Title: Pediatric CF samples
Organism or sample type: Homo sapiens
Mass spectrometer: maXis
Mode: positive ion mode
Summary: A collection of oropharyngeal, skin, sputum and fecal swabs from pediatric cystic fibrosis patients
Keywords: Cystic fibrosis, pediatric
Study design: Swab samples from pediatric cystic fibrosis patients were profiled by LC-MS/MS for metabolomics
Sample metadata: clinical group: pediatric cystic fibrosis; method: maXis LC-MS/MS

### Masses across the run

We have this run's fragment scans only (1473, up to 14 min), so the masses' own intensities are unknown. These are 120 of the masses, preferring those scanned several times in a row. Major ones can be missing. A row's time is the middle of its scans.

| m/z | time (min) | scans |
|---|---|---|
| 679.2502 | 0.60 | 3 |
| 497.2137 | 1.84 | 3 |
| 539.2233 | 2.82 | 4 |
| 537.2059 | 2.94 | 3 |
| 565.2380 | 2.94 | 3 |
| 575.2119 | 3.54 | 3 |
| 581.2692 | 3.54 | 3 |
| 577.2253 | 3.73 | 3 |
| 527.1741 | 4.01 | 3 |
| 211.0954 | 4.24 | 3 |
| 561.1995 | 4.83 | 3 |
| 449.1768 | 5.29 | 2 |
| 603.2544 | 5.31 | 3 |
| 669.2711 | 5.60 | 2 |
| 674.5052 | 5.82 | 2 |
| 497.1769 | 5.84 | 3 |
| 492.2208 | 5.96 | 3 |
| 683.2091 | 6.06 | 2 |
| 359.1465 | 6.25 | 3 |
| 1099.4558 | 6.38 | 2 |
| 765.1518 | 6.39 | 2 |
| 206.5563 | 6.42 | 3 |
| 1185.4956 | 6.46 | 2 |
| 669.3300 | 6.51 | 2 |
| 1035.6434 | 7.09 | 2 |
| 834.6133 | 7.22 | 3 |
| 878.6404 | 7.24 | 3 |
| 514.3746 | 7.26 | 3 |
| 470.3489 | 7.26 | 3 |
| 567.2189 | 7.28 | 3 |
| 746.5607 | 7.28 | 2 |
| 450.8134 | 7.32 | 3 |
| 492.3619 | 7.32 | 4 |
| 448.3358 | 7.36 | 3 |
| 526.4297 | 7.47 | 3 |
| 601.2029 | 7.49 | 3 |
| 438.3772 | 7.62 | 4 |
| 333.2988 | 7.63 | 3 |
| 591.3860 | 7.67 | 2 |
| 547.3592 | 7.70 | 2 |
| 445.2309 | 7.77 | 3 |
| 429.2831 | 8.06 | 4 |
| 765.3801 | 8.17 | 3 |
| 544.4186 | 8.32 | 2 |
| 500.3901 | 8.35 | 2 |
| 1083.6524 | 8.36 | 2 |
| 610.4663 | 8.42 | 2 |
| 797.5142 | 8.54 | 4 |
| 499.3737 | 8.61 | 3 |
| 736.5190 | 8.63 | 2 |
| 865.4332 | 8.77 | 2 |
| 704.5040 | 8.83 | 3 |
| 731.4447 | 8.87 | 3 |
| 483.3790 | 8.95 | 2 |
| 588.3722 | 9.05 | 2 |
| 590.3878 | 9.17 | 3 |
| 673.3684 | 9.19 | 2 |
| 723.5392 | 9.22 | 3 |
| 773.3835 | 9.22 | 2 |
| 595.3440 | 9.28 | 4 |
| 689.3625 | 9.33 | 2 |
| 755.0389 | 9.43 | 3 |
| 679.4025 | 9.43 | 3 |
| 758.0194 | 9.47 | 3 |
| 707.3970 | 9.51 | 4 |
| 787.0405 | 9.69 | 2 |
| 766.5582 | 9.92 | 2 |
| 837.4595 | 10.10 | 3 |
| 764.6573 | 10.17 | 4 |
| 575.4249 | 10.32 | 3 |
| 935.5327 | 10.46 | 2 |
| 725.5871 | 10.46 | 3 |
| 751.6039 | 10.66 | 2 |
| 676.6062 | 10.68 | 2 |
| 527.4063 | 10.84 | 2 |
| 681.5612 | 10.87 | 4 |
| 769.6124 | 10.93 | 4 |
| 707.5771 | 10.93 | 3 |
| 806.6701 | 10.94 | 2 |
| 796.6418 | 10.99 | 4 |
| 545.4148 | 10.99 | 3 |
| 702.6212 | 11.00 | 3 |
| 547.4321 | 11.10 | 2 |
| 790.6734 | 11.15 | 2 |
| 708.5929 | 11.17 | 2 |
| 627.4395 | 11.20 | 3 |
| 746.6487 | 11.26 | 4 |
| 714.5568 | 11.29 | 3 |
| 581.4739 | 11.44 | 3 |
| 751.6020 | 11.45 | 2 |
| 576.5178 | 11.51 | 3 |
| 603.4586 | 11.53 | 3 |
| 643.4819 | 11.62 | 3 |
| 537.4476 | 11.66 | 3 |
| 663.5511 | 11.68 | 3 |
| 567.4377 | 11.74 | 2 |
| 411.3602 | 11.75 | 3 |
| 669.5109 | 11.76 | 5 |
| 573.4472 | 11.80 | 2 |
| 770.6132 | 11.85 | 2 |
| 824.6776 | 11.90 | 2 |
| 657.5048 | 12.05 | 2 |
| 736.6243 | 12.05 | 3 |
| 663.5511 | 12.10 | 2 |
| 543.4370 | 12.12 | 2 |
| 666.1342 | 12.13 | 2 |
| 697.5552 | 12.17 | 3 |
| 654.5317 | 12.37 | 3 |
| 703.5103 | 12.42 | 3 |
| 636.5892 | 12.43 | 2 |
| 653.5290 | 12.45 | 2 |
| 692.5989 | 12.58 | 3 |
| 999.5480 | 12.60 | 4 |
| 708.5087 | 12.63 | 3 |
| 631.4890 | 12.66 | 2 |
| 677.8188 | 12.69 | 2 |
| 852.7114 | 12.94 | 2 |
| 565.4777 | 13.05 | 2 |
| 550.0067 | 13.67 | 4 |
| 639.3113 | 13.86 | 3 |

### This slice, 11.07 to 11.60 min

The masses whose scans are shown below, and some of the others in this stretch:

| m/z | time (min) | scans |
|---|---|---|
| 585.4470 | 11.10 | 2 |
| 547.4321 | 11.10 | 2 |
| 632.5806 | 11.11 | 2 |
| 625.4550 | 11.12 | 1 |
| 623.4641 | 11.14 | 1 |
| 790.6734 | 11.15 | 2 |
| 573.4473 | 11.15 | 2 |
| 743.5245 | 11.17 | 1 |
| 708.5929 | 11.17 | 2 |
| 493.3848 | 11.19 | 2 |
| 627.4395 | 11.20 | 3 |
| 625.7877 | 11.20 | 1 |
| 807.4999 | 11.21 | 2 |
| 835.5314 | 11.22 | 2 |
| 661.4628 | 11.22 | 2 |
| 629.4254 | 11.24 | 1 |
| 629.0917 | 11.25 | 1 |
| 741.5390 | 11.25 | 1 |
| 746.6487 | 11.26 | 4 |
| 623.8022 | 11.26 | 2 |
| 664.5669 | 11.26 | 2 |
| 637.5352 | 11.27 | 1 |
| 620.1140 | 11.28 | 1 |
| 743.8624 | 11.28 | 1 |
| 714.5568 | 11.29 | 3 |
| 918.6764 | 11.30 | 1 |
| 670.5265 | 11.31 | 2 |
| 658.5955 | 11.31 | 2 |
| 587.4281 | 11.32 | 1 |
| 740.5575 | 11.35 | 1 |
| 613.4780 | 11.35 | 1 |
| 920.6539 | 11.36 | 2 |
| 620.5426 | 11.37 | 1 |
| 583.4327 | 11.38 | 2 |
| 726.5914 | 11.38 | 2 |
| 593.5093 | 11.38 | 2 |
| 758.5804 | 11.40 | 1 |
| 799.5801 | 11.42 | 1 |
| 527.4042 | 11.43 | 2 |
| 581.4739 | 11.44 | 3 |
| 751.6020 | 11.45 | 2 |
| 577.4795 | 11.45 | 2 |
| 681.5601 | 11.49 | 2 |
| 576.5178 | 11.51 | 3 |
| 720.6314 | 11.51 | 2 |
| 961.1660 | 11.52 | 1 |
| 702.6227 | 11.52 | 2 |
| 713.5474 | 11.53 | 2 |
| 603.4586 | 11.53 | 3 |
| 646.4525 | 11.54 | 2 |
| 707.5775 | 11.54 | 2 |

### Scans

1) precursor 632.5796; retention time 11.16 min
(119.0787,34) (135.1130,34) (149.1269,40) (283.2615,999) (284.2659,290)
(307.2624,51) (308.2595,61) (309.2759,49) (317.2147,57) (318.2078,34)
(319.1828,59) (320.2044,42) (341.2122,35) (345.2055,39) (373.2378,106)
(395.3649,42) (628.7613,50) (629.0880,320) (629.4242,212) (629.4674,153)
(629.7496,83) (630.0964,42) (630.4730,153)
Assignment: Best ion formula, uncertain: C37H78NO6+. Some main peaks are unassigned, so the spectrum may be mixed.

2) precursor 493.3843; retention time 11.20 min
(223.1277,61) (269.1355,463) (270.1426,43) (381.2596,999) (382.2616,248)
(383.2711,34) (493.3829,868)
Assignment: C28H54NaO5+; most likely C28H54O5 as [M+Na]+. No structure assigned.
Peaks: m/z 269.1355 C12H22NaO5+ | m/z 381.2596 C20H38NaO5+ | m/z 493.3829 precursor
Ranked candidates for C28H54O5 [M+Na]+: 2-ethylhexyl 6-[6-(2-ethylhexoxy)-6-oxohexoxy]hexanoate, CCCCC(CC)COC(=O)CCCCCOCCCCCC(=O)OCC(CC)CCCC 0.21 | CCCCC(CC)COC(=O)CC(OCC(CC)CCCC)C(=O)OCC(CC)CCCC (in silico) 0.03 | none of these 0.76

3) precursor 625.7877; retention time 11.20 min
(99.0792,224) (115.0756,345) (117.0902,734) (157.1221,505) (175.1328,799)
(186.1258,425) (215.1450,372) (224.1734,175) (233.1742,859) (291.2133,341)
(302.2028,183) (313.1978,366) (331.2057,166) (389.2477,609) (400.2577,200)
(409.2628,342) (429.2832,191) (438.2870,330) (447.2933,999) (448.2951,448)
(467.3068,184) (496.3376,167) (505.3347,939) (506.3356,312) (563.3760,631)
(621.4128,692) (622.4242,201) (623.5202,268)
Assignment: Fragments with one fitting formula: 157.1221 C9H17O2+, 115.0756 C6H11O2+.

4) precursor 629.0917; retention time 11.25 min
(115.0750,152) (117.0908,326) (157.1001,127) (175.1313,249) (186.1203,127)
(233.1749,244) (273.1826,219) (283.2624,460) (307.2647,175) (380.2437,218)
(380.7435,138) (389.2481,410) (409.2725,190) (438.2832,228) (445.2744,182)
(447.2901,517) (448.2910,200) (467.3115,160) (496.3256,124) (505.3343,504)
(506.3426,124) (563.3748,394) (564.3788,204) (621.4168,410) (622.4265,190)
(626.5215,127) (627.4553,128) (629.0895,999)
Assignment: Fragments with one fitting formula: 157.1001 C12H13+, 117.0908 C6H13O2+, 115.0750 C6H11O2+.

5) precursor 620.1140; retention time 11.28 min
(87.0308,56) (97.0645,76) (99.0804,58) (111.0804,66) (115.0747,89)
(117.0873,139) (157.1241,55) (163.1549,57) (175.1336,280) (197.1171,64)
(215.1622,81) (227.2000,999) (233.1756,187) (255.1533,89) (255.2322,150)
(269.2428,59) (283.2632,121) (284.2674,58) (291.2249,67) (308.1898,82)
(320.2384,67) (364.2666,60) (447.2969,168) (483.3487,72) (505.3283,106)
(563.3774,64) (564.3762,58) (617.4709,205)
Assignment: Fragments with one fitting formula: 163.1549 C6H19N4O+, 111.0804 C7H11O+, 99.0804 C6H11O+, 97.0645 C6H9O+.

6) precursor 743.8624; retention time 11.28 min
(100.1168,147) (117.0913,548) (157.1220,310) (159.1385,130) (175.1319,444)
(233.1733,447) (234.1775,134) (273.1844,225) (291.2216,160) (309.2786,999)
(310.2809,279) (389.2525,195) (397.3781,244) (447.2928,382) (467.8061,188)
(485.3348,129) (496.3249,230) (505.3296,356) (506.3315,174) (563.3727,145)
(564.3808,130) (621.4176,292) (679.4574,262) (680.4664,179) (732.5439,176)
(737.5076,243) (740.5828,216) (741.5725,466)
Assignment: Fragments with one fitting formula: 157.1220 C9H17O2+, 117.0913 C6H13O2+.

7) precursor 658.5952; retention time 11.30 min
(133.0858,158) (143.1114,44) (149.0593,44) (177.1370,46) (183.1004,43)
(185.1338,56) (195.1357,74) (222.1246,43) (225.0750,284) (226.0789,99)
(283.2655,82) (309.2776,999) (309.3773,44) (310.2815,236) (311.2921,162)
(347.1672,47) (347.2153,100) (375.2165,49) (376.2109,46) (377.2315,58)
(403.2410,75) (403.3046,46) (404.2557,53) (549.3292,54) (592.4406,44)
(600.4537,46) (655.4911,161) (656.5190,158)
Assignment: Tentative formulas, best first: C39H80NO6+ 0.40. Fragments with one fitting formula: 133.0858 C6H13O3+.

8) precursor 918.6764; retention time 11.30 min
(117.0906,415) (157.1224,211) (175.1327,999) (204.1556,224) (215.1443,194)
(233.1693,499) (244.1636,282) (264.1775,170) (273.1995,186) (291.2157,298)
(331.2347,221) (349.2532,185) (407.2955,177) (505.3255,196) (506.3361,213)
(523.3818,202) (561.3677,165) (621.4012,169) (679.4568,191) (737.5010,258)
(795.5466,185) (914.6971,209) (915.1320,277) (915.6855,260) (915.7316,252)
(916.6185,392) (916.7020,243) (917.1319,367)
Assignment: Fragments with one fitting formula: 157.1224 C9H17O2+.

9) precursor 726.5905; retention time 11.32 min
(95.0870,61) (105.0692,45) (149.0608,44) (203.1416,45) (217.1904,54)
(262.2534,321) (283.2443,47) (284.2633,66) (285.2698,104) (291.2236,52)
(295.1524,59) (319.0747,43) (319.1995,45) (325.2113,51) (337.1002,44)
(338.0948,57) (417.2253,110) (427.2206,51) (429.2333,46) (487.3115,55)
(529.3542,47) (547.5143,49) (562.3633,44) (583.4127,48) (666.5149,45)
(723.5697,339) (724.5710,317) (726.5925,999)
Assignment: Tentative formulas, best first: C39H86NO6P2+ 0.17. Fragments with one fitting formula: 105.0692 C8H9+.

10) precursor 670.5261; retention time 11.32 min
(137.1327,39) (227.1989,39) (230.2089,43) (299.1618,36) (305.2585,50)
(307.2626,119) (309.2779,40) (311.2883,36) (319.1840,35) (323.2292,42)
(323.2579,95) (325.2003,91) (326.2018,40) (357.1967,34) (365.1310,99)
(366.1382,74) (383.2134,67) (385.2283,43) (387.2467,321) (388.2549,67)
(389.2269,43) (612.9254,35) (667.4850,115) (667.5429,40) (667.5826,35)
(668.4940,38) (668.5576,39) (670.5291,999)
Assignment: Fragments with one fitting formula: 137.1327 C10H17+.

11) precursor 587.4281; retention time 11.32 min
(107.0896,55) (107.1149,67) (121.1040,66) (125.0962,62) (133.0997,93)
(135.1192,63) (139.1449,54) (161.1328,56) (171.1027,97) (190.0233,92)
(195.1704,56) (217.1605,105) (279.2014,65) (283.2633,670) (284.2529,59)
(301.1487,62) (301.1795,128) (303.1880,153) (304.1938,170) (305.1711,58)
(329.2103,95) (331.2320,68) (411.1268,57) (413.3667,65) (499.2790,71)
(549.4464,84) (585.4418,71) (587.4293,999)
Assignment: Fragments with one fitting formula: 161.1328 C12H17+, 125.0962 C8H13O+.

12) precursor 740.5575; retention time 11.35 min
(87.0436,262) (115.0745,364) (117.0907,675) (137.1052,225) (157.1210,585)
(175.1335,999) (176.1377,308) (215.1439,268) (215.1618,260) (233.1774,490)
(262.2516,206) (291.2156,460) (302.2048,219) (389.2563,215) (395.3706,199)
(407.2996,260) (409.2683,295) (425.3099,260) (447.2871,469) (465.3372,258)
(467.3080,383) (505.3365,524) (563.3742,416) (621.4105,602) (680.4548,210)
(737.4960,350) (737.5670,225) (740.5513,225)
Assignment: Best ion formula, uncertain: C42H79NO7P+. This scan alone may not settle the call.

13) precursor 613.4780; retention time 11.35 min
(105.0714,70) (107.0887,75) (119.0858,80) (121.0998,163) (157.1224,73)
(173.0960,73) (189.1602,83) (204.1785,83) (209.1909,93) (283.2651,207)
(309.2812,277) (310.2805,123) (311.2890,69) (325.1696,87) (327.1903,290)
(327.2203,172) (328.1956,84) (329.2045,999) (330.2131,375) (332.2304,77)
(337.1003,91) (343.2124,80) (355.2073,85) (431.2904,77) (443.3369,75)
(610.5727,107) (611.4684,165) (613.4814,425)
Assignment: Best ion formula, uncertain: C39H65O5+. This scan alone may not settle the call. Some main peaks are unassigned, so the spectrum may be mixed.

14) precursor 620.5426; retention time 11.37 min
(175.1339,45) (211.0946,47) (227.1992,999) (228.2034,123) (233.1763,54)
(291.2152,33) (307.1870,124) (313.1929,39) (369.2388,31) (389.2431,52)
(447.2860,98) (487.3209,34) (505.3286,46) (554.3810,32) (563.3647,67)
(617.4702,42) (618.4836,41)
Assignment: [M+NH4]+ of C35H70O7; a weak lead is CCCCCCCCCCCCCOCCOCCOCCOCCOCCOC(=O)CCCCCCCCCCC or something close to it. This scan alone may not settle the call.
Peaks: m/z 227.1992 C14H27O2+

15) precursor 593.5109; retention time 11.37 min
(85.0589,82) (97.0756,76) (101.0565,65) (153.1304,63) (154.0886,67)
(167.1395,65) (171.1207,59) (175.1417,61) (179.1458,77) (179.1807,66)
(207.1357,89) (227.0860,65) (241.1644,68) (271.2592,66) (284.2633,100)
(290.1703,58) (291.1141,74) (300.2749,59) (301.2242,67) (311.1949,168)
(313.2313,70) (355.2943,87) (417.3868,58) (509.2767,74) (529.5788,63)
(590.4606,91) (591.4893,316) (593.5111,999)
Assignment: Best ion formula, uncertain: C35H70NaO5+. This ion alone may not settle the call.

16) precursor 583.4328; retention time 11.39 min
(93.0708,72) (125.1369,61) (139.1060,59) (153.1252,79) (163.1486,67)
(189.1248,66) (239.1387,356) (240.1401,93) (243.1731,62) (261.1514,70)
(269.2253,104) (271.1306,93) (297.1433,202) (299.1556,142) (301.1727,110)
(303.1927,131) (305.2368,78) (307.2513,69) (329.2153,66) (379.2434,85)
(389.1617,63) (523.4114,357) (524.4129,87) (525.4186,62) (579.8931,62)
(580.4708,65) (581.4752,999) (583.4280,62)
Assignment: Best ion formula, uncertain: C35H60NaO5+. This ion alone may not settle the call.

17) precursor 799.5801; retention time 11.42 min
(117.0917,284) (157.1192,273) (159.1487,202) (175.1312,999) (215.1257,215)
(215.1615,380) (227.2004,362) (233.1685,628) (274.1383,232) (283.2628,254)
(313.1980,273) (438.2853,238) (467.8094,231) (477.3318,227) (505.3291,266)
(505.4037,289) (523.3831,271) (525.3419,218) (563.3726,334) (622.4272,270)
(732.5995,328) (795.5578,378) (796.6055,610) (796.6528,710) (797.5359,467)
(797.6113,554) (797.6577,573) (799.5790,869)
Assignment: Fragments with one fitting formula: 159.1487 C8H19N2O+.

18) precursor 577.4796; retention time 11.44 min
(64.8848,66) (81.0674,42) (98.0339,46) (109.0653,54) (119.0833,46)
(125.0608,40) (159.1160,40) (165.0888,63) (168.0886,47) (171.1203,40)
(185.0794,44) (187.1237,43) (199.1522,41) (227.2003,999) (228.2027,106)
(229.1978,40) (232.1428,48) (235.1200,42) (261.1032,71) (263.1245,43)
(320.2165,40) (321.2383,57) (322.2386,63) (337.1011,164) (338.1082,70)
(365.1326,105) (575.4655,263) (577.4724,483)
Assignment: Best ion formula, uncertain: C36H65O5+. The call may need more than this one scan.
Peaks: m/z 109.0653 C7H9O+ | m/z 159.1160 C12H15+ | m/z 185.0794 C9H13O4+ | m/z 227.2003 C14H27O2+

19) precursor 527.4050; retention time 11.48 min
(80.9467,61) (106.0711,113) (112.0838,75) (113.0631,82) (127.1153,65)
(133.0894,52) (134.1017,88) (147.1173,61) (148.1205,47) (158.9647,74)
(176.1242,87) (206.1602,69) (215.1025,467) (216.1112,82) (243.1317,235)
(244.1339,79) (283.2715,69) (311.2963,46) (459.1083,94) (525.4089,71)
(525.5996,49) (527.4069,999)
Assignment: Best ion formula, uncertain: C29H55N2O6+. This scan alone may not settle the call.

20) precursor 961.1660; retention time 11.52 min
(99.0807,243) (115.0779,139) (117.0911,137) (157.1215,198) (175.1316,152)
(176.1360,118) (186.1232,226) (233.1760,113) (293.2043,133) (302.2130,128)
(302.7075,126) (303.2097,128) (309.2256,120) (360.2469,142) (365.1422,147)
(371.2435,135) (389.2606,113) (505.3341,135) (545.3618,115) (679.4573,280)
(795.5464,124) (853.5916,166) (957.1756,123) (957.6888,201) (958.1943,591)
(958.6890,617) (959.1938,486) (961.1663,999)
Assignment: Fragments with one fitting formula: 117.0911 C6H13O2+, 99.0807 C6H11O+.

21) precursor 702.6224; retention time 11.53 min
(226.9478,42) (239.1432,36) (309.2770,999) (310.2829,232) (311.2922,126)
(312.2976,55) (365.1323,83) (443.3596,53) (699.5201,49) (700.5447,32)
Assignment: Best ion formula, uncertain: C41H84NO7+.
Peaks: m/z 309.2770 C20H37O2+ | m/z 311.2922 C20H39O2+

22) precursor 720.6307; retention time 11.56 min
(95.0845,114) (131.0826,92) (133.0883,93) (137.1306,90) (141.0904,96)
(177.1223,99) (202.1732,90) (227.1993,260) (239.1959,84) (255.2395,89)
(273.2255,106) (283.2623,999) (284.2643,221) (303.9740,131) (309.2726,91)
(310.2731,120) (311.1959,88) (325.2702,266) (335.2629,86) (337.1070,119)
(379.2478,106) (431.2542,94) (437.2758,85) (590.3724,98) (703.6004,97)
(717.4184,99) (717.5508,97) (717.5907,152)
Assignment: [M+NH4]+ of C41H82O8; a weak lead is CCCCCCCCCCCCCCCC(=O)OCCOCCOCCOCCOCCOCCOCCCCCCCCCCCCC or something close to it. This scan alone may not settle the call.
Peaks: m/z 95.0845 C7H11+ | m/z 141.0904 C8H13O2+ | m/z 227.1993 C14H27O2+ | m/z 283.2623 C18H35O2+ | m/z 310.2731 C19H36NO2+

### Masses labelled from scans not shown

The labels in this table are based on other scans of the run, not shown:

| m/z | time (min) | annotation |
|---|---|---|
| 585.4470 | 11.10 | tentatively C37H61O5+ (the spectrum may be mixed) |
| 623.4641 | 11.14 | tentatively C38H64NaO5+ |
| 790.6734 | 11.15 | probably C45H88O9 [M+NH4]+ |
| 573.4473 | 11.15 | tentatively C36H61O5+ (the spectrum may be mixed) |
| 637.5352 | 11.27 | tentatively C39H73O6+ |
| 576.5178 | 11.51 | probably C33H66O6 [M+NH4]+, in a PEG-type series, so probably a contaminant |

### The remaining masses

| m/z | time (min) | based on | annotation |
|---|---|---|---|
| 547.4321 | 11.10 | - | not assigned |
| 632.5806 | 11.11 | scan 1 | tentatively C37H78NO6+ (the spectrum may be mixed) |
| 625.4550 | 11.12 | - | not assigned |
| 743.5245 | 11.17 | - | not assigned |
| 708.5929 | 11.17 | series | likely an ethoxylated polymer, in a series with steps of C2H4O |
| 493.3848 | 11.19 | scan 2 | probably C28H54O5 [M+Na]+ |
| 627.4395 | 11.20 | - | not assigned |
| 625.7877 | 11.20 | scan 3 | not assigned |
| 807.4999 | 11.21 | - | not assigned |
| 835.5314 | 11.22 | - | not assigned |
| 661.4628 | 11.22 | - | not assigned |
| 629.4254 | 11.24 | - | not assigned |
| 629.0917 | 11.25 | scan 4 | not assigned |
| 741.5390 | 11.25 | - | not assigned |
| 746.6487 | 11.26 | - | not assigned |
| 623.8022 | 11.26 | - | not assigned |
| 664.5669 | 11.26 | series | likely an ethoxylated polymer, in a series with steps of C2H4O |
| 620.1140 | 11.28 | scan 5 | not assigned |
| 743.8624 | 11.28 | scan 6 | not assigned |
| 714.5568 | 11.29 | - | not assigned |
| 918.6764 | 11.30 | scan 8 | not assigned |
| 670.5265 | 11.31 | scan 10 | not assigned |
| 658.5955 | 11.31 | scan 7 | not assigned |
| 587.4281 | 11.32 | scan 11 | not assigned |
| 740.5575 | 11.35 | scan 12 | tentatively C42H79NO7P+ |
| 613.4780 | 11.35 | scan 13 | tentatively C39H65O5+ (the spectrum may be mixed) |
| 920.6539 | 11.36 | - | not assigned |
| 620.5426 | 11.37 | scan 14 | tentatively CCCCCCCCCCCCCOCCOCCOCCOCCOCCOC(=O)CCCCCCCCCCC or an isomer, C35H70O7 [M+NH4]+, usually a lab contaminant |
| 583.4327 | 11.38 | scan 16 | tentatively C35H60NaO5+ |
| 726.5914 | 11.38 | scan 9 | not assigned |
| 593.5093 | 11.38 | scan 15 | tentatively C35H70NaO5+ |
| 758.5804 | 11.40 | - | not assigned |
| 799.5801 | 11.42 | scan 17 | not assigned |
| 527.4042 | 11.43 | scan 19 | tentatively C29H55N2O6+ |
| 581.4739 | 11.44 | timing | probably [M+Na]+ of the molecule that gives 576.5178 (C33H66O6), in a PEG-type series, so probably a contaminant |
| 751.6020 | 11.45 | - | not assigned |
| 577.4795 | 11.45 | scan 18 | tentatively C36H65O5+ |
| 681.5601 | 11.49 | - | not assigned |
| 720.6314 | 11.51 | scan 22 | tentatively CCCCCCCCCCCCCCCC(=O)OCCOCCOCCOCCOCCOCCOCCCCCCCCCCCCC or an isomer, C41H82O8 [M+NH4]+, usually a lab contaminant |
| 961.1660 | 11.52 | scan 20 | not assigned |
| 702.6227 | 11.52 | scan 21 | tentatively C41H84NO7+ |
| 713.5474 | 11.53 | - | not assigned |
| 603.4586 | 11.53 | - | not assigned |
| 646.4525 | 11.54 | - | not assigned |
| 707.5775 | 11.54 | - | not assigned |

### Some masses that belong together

- At 11.51 min, 2 masses probably come from one molecule, C33H66O6, in a PEG-type series, so probably a contaminant: 576.5178 [M+NH4]+ and 581.4739 [M+Na]+.